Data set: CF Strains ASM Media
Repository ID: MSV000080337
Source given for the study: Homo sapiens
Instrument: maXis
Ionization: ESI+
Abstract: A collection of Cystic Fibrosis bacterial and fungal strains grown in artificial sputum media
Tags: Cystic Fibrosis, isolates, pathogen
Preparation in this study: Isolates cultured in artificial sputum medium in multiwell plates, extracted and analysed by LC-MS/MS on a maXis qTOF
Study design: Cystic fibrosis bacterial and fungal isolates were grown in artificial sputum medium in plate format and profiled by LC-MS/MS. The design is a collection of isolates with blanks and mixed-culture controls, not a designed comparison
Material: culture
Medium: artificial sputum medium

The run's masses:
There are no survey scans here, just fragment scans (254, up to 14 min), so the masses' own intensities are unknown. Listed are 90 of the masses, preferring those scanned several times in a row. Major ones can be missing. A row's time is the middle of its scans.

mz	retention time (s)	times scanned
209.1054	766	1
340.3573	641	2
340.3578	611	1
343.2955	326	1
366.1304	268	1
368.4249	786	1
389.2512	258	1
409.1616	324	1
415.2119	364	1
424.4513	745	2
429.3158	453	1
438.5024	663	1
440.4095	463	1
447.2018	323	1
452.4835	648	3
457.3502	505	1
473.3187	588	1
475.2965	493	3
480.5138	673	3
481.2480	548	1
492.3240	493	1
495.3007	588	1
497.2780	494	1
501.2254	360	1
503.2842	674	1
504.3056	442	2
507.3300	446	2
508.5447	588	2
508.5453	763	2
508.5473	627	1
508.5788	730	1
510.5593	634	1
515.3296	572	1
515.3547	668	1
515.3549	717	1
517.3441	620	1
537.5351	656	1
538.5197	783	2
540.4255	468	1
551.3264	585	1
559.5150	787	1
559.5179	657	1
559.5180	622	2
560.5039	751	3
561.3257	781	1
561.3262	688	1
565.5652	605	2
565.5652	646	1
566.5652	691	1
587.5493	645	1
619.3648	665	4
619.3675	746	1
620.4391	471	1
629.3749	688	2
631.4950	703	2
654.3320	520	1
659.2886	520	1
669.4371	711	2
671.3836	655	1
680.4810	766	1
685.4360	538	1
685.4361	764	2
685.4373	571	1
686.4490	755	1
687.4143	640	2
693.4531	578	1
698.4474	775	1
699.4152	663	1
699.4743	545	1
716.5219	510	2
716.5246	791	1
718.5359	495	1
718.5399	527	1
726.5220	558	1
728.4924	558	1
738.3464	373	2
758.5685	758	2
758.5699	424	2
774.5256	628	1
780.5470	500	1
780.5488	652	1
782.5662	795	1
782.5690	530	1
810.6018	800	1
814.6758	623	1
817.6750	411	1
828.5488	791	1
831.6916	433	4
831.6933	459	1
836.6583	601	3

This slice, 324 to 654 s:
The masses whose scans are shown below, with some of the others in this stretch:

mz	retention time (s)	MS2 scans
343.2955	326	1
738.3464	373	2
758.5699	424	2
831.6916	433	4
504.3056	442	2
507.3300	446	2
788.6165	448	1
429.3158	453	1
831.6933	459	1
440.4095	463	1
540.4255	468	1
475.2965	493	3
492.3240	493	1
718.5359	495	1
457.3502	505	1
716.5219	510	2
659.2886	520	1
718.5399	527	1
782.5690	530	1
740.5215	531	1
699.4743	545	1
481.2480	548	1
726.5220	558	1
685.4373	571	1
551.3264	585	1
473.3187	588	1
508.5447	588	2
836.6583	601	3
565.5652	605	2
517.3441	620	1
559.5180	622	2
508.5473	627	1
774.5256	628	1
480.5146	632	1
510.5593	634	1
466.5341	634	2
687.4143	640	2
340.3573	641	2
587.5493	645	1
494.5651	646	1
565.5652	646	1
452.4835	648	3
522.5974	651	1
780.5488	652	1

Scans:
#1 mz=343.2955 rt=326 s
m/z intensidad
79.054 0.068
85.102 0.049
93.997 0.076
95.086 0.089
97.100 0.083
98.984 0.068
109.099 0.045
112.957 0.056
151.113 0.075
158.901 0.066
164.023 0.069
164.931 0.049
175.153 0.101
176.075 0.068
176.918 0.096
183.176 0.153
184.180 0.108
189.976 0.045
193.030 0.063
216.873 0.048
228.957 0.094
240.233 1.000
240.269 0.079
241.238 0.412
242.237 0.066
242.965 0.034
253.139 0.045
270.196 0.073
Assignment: The ion is C19H39N2O3+. Confidence 1.00. Likely class: Carboxylic acids and derivatives.
Peak formulas, by exact mass:
- 79.054 C6H7+
- 85.102 C6H13+
- 95.086 C7H11+
- 97.100 C7H13+
- 183.176 C12H23O+
- 240.233 C15H30NO+
- 240.269 C16H34N+

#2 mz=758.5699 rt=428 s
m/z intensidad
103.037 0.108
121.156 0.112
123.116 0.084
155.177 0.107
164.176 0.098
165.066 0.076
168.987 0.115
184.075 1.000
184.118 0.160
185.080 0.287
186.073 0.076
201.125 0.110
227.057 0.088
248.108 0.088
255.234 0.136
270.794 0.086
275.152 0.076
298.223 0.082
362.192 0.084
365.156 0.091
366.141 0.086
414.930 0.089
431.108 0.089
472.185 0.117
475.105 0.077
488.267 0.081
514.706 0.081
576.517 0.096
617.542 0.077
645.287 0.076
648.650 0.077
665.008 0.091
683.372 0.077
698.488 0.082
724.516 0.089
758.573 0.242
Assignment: [M+H]+ of PC 34:2, C42H80NO8P (rule-based lipid annotation).
Peak formulas, by exact mass:
- 123.116 C9H15+
- 165.066 C6H14O3P+
- 248.108 C17H14NO+
- 758.573 C42H81NO8P+ (precursor)

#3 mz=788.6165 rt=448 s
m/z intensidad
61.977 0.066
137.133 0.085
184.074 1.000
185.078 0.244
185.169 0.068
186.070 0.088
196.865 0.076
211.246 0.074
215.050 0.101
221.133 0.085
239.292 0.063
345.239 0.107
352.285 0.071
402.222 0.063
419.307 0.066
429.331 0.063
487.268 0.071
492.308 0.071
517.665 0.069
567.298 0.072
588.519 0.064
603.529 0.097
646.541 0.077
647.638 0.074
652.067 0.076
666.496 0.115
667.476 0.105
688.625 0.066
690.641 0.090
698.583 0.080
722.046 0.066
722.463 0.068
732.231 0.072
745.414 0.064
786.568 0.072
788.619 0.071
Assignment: [M+H]+ of PC 36:1, C44H86NO8P (rule-based lipid annotation).
Peak formulas, by exact mass:
- 137.133 C10H17+
- 184.074 C5H15NO4P+
- 221.133 C17H17+
- 352.285 C21H38NO3+
- 492.308 C24H47NO7P+
- 647.638 C43H83O3+
- 688.625 C44H82NO4+
- 690.641 C44H84NO4+ (H3PO4 lost)
- 698.583 C41H81NO5P+ (C3H6O3 lost)
- 788.619 C44H87NO8P+ (precursor)

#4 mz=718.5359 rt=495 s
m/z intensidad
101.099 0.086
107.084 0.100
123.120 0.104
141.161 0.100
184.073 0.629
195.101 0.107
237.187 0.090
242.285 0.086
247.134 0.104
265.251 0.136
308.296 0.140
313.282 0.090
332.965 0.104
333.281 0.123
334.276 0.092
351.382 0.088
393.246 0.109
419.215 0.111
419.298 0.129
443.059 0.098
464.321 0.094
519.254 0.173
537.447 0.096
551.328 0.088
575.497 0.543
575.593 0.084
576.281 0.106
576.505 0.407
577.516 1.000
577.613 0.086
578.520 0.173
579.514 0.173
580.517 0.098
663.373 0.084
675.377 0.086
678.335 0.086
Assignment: The ion is C39H77NO8P+. Confidence 0.97. Likely class: Glycerophospholipids.
Peak formulas, by exact mass:
- 184.073 C5H15NO4P+
- 195.101 C11H15O3+
- 237.187 C15H25O2+
- 242.285 C16H36N+
- 247.134 C15H19O3+
- 265.251 C18H33O+
- 308.296 C20H38NO+
- 333.281 C22H37O2+
- 334.276 C21H36NO2+
- 577.516 C37H69O4+

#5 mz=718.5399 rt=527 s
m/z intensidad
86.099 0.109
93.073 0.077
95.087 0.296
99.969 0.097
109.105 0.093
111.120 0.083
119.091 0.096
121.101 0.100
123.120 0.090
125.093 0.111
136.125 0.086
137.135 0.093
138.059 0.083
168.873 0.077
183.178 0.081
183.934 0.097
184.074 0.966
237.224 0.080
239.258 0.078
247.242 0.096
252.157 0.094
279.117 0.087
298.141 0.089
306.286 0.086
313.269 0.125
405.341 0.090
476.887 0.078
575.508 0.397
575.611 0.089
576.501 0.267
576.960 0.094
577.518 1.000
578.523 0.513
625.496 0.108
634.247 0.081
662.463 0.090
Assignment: The ion is C39H77NO8P+. Confidence 0.99. Likely class: Glycerophospholipids.
Peak formulas, by exact mass:
- 95.087 C7H11+
- 121.101 C9H13+
- 184.074 C5H15NO4P+
- 247.242 C18H31+
- 298.141 C11H25NO6P+
- 575.508 C37H67O4+
- 576.501 C36H66NO4+
- 577.518 C37H69O4+
- 578.523 C33H73NO4P+
- 625.496 C37H70O5P+ (C2H7NO3 lost)

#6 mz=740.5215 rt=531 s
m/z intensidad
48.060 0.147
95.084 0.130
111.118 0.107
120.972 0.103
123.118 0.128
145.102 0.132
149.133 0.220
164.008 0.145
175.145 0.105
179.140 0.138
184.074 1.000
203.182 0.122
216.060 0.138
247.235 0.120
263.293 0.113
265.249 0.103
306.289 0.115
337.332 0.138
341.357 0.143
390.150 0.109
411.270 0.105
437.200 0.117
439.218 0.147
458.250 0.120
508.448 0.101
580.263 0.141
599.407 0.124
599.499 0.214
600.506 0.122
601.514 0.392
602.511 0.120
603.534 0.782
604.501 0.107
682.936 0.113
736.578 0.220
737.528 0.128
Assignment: The ion is C39H76NNaO8P+. Confidence 0.94. Likely class: Glycerophospholipids. This ion alone may not settle the call.
Peak formulas, by exact mass:
- 111.118 C8H15+
- 123.118 C9H15+
- 145.102 C11H13+
- 149.133 C11H17+
- 164.008 C2H8NNaO4P+
- 179.140 C10H20NaO+
- 265.249 C16H34NaO+
- 599.499 C37H68NaO4+
- 600.506 C33H72NNaO4P+
- 601.514 C37H70NaO4+
- 603.534 C37H72NaO4+

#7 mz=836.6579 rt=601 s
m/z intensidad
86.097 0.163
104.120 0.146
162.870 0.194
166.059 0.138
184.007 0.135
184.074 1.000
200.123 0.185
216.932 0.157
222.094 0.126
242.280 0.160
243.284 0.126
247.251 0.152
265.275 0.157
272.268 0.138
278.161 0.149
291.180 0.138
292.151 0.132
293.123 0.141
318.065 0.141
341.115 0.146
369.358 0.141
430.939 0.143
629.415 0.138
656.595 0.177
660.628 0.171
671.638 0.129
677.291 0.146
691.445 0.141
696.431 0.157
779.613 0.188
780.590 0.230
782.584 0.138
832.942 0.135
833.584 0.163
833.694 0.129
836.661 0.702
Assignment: Precursor ion composition C49H91NO7P+; no structure assigned.
Peak formulas, by exact mass:
- 86.097 C5H12N+
- 184.074 C5H15NO4P+
- 656.595 C43H78NO3+
- 660.628 C43H82NO3+
- 671.638 C45H83O3+
- 780.590 C45H83NO7P+ (C4H8 lost)
- 836.661 C49H91NO7P+ (precursor)

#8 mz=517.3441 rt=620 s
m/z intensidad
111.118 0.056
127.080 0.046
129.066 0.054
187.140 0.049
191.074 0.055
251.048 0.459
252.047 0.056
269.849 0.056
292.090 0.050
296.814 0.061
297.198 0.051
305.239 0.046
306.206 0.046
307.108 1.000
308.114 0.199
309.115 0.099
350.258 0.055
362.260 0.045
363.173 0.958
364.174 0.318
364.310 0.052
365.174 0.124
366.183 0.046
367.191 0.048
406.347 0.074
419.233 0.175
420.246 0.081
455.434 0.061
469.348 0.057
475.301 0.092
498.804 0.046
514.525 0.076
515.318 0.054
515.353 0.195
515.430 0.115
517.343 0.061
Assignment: Ion C31H50O4P+, likely [M+H]+ of C31H49O4P; structure open. Confidence 0.91. Likely class: Organic phosphoric acids and derivatives.
Candidates for C31H49O4P [M+H]+, with the chance of each:
- CC(C)OP(=O)(Oc1ccc(C(C)(C)C)cc1C(C)(C)C)Oc1ccc(C(C)(C)C)cc1C(C)(C)C (in silico): 0.14
- CCCOP(=O)(Oc1ccc(C(C)(C)C)cc1C(C)(C)C)Oc1ccc(C(C)(C)C)cc1C(C)(C)C (in silico): 0.06
- something else: 0.80
Peak formulas, by exact mass:
- 111.118 C8H15+
- 307.108 C16H20O4P+
- 363.173 C20H28O4P+
- 419.233 C24H36O4P+ (C7H14 lost)
- 475.301 C28H44O4P+ (C3H6 lost)
- 517.343 C31H50O4P+ (precursor)

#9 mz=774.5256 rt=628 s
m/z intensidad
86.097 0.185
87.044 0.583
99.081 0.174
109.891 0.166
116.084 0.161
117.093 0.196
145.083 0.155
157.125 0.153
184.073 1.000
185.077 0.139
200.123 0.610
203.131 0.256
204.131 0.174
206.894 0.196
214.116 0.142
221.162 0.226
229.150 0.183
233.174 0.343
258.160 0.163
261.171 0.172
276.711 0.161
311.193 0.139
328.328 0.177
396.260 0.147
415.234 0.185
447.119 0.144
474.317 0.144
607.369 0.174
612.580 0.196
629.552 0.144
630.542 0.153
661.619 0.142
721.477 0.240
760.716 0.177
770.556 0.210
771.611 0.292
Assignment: Tentatively the lipid PS 35:2 (C41H76NO10P, [M+H]+). Confidence 0.52.
Peak formulas, by exact mass:
- 86.097 C5H12N+
- 87.044 C4H7O2+
- 99.081 C6H11O+
- 184.073 C5H15NO4P+
- 233.174 C12H25O4+
- 261.171 C13H25O5+
- 474.317 C21H49NO8P+
- 721.477 C41H70O8P+ (2 H2O + NH3 lost)

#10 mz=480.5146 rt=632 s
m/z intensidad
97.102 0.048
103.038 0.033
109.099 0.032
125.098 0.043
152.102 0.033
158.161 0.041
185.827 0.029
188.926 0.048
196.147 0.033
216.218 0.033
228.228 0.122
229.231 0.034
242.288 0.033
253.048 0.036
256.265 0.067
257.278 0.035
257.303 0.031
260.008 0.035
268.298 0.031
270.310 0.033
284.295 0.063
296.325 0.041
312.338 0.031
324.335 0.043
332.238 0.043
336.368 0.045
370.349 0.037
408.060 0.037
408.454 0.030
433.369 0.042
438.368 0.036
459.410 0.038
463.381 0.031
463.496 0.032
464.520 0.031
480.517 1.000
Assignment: Ion formula probably C32H66NO+.

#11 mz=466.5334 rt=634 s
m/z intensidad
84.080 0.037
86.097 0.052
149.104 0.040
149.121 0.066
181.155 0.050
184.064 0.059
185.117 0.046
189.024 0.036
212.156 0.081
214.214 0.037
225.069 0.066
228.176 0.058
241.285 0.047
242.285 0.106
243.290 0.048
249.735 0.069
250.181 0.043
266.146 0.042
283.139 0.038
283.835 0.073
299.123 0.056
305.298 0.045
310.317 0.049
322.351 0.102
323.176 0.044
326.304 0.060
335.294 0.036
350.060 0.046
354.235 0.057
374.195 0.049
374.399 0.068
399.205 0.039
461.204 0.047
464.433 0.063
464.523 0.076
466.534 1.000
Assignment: Ion formula probably C32H68N+.

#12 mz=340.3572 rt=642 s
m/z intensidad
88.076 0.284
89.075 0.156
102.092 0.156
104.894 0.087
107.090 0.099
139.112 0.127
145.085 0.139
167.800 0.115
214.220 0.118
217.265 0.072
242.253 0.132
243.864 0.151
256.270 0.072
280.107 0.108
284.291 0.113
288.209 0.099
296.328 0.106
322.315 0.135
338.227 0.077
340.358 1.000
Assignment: Ion formula probably C22H46NO+. A better scan would help confirm this.

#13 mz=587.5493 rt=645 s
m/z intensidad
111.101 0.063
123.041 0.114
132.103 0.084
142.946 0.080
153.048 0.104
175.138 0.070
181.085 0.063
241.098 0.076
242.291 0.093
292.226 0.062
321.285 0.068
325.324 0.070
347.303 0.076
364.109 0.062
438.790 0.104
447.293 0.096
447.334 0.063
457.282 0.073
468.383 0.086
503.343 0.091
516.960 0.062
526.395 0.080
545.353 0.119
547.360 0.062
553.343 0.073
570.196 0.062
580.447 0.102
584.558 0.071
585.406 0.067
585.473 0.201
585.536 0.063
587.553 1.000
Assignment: The ion is C36H72N2NaO2+. This ion alone may not settle the call.

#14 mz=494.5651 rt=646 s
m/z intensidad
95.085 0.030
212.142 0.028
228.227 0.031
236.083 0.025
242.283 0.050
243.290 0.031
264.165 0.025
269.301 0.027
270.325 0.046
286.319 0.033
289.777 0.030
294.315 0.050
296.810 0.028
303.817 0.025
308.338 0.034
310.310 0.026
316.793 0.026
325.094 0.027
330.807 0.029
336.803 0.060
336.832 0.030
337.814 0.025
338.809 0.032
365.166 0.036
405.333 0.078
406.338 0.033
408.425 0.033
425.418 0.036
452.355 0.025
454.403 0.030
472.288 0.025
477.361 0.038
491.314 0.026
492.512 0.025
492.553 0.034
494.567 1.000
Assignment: Ion formula probably C34H72N+.

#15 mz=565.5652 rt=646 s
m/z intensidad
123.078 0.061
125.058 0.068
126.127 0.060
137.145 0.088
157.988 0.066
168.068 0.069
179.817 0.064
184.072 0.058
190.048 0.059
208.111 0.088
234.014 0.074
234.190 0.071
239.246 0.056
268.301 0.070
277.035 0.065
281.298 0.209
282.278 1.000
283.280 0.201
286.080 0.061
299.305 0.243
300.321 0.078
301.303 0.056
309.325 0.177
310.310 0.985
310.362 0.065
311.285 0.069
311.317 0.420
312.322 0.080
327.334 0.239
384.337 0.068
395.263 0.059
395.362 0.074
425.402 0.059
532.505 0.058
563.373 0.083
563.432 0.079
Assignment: [M+H]+ of C36H72N2O2; probably N-[2-(hexadecanoylamino)ethyl]octadecanamide, CCCCCCCCCCCCCCCCCC(=O)NCCNC(=O)CCCCCCCCCCCCCCC or a near isomer. Confidence 0.74.
Peak formulas, by exact mass:
- 126.127 C8H16N+
- 268.301 C18H38N+
- 282.278 C18H36NO+
- 299.305 C18H39N2O+
- 309.325 C20H41N2+
- 310.310 C20H40NO+
- 327.334 C20H43N2O+
- 395.362 C24H47N2O2+

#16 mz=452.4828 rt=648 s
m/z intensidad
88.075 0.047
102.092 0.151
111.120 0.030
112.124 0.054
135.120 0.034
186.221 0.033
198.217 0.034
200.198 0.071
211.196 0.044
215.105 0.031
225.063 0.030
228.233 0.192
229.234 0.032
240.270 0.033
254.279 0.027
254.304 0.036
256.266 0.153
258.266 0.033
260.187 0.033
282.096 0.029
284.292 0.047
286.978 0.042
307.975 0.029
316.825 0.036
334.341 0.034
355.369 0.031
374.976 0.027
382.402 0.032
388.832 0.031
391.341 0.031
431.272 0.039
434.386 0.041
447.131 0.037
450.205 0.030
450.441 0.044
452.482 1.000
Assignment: Ion formula probably C30H62NO+.

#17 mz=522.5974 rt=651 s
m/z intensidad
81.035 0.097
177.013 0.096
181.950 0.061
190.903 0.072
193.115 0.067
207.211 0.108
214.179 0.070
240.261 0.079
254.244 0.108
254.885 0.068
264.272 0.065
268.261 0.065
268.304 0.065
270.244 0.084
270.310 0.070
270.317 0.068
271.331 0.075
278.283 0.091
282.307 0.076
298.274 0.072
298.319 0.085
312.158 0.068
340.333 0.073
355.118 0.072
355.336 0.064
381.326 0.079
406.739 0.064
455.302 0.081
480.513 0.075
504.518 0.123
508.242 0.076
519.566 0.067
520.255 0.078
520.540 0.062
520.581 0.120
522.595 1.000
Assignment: Ion formula probably C36H76N+.

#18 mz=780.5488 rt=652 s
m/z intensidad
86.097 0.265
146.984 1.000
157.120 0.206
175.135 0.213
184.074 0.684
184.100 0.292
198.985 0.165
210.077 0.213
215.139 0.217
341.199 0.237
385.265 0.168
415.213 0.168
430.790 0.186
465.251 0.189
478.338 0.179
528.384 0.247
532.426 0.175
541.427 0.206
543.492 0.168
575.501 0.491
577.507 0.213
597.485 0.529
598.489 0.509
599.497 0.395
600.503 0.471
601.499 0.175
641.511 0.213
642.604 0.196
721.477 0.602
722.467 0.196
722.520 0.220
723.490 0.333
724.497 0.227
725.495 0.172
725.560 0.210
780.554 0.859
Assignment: Ion C42H80NNaO8P+, likely [M+Na]+ of C42H80NO8P; structure open. Confidence 0.74. Likely class: Glycerophospholipids.
Peak formulas, by exact mass:
- 86.097 C5H12N+
- 146.984 C4H4O4P+
- 210.077 C10H12NO4+
- 598.489 C33H70NNaO4P+
- 642.604 C39H80NO5+
- 721.477 C39H71NaO8P+ (C3H9N lost)
- 723.490 C39H73NaO8P+ (C3H7N lost)
- 780.554 C42H80NNaO8P+ (precursor)

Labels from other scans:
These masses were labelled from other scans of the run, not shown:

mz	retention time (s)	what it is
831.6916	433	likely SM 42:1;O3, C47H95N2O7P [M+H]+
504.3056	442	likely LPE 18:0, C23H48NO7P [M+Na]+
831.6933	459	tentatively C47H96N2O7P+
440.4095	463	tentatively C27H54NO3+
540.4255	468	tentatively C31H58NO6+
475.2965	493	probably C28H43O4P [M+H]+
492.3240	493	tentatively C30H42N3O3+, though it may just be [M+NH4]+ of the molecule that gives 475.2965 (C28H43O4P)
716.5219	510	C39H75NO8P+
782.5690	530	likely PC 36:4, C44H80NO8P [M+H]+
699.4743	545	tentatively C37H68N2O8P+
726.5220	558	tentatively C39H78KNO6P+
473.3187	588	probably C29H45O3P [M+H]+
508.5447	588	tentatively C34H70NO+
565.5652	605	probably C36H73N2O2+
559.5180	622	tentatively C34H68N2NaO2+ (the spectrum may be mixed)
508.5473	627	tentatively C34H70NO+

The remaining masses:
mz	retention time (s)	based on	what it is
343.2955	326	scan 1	C19H39N2O3+
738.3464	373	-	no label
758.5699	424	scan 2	PC 34:2, C42H80NO8P [M+H]+
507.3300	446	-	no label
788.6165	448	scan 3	PC 36:1, C44H86NO8P [M+H]+
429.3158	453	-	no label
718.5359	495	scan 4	C39H77NO8P+
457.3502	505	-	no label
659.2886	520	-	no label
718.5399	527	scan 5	C39H77NO8P+
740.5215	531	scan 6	probably C39H76NNaO8P+
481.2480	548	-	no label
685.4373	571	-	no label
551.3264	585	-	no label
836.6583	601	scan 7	C49H91NO7P+
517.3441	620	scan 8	probably C31H49O4P [M+H]+
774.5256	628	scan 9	tentatively PS 35:2, C41H76NO10P [M+H]+
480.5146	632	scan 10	tentatively C32H66NO+
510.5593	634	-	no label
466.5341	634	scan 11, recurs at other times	tentatively C32H68N+ (perhaps background, or a peak's tail)
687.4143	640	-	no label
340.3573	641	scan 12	tentatively C22H46NO+
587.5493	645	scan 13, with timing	probably [M+Na]+ of the molecule that gives 565.5652 (likely N-[2-(hexadecanoylamino)ethyl]octadecanamide or an isomer), usually a lab contaminant
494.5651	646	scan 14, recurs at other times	tentatively C34H72N+ (perhaps background, or a peak's tail)
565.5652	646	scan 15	likely N-[2-(hexadecanoylamino)ethyl]octadecanamide or an isomer, C36H72N2O2 [M+H]+, usually a lab contaminant
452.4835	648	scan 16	tentatively C30H62NO+
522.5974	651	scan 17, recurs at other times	tentatively C36H76N+ (perhaps background, or a peak's tail)
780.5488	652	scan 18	probably C42H80NO8P [M+Na]+

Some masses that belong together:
- At 646 s, 2 masses probably come from one molecule, likely N-[2-(hexadecanoylamino)ethyl]octadecanamide or an isomer (C36H72N2O2), usually a lab contaminant: 565.5652 [M+H]+ and 587.5493 [M+Na]+.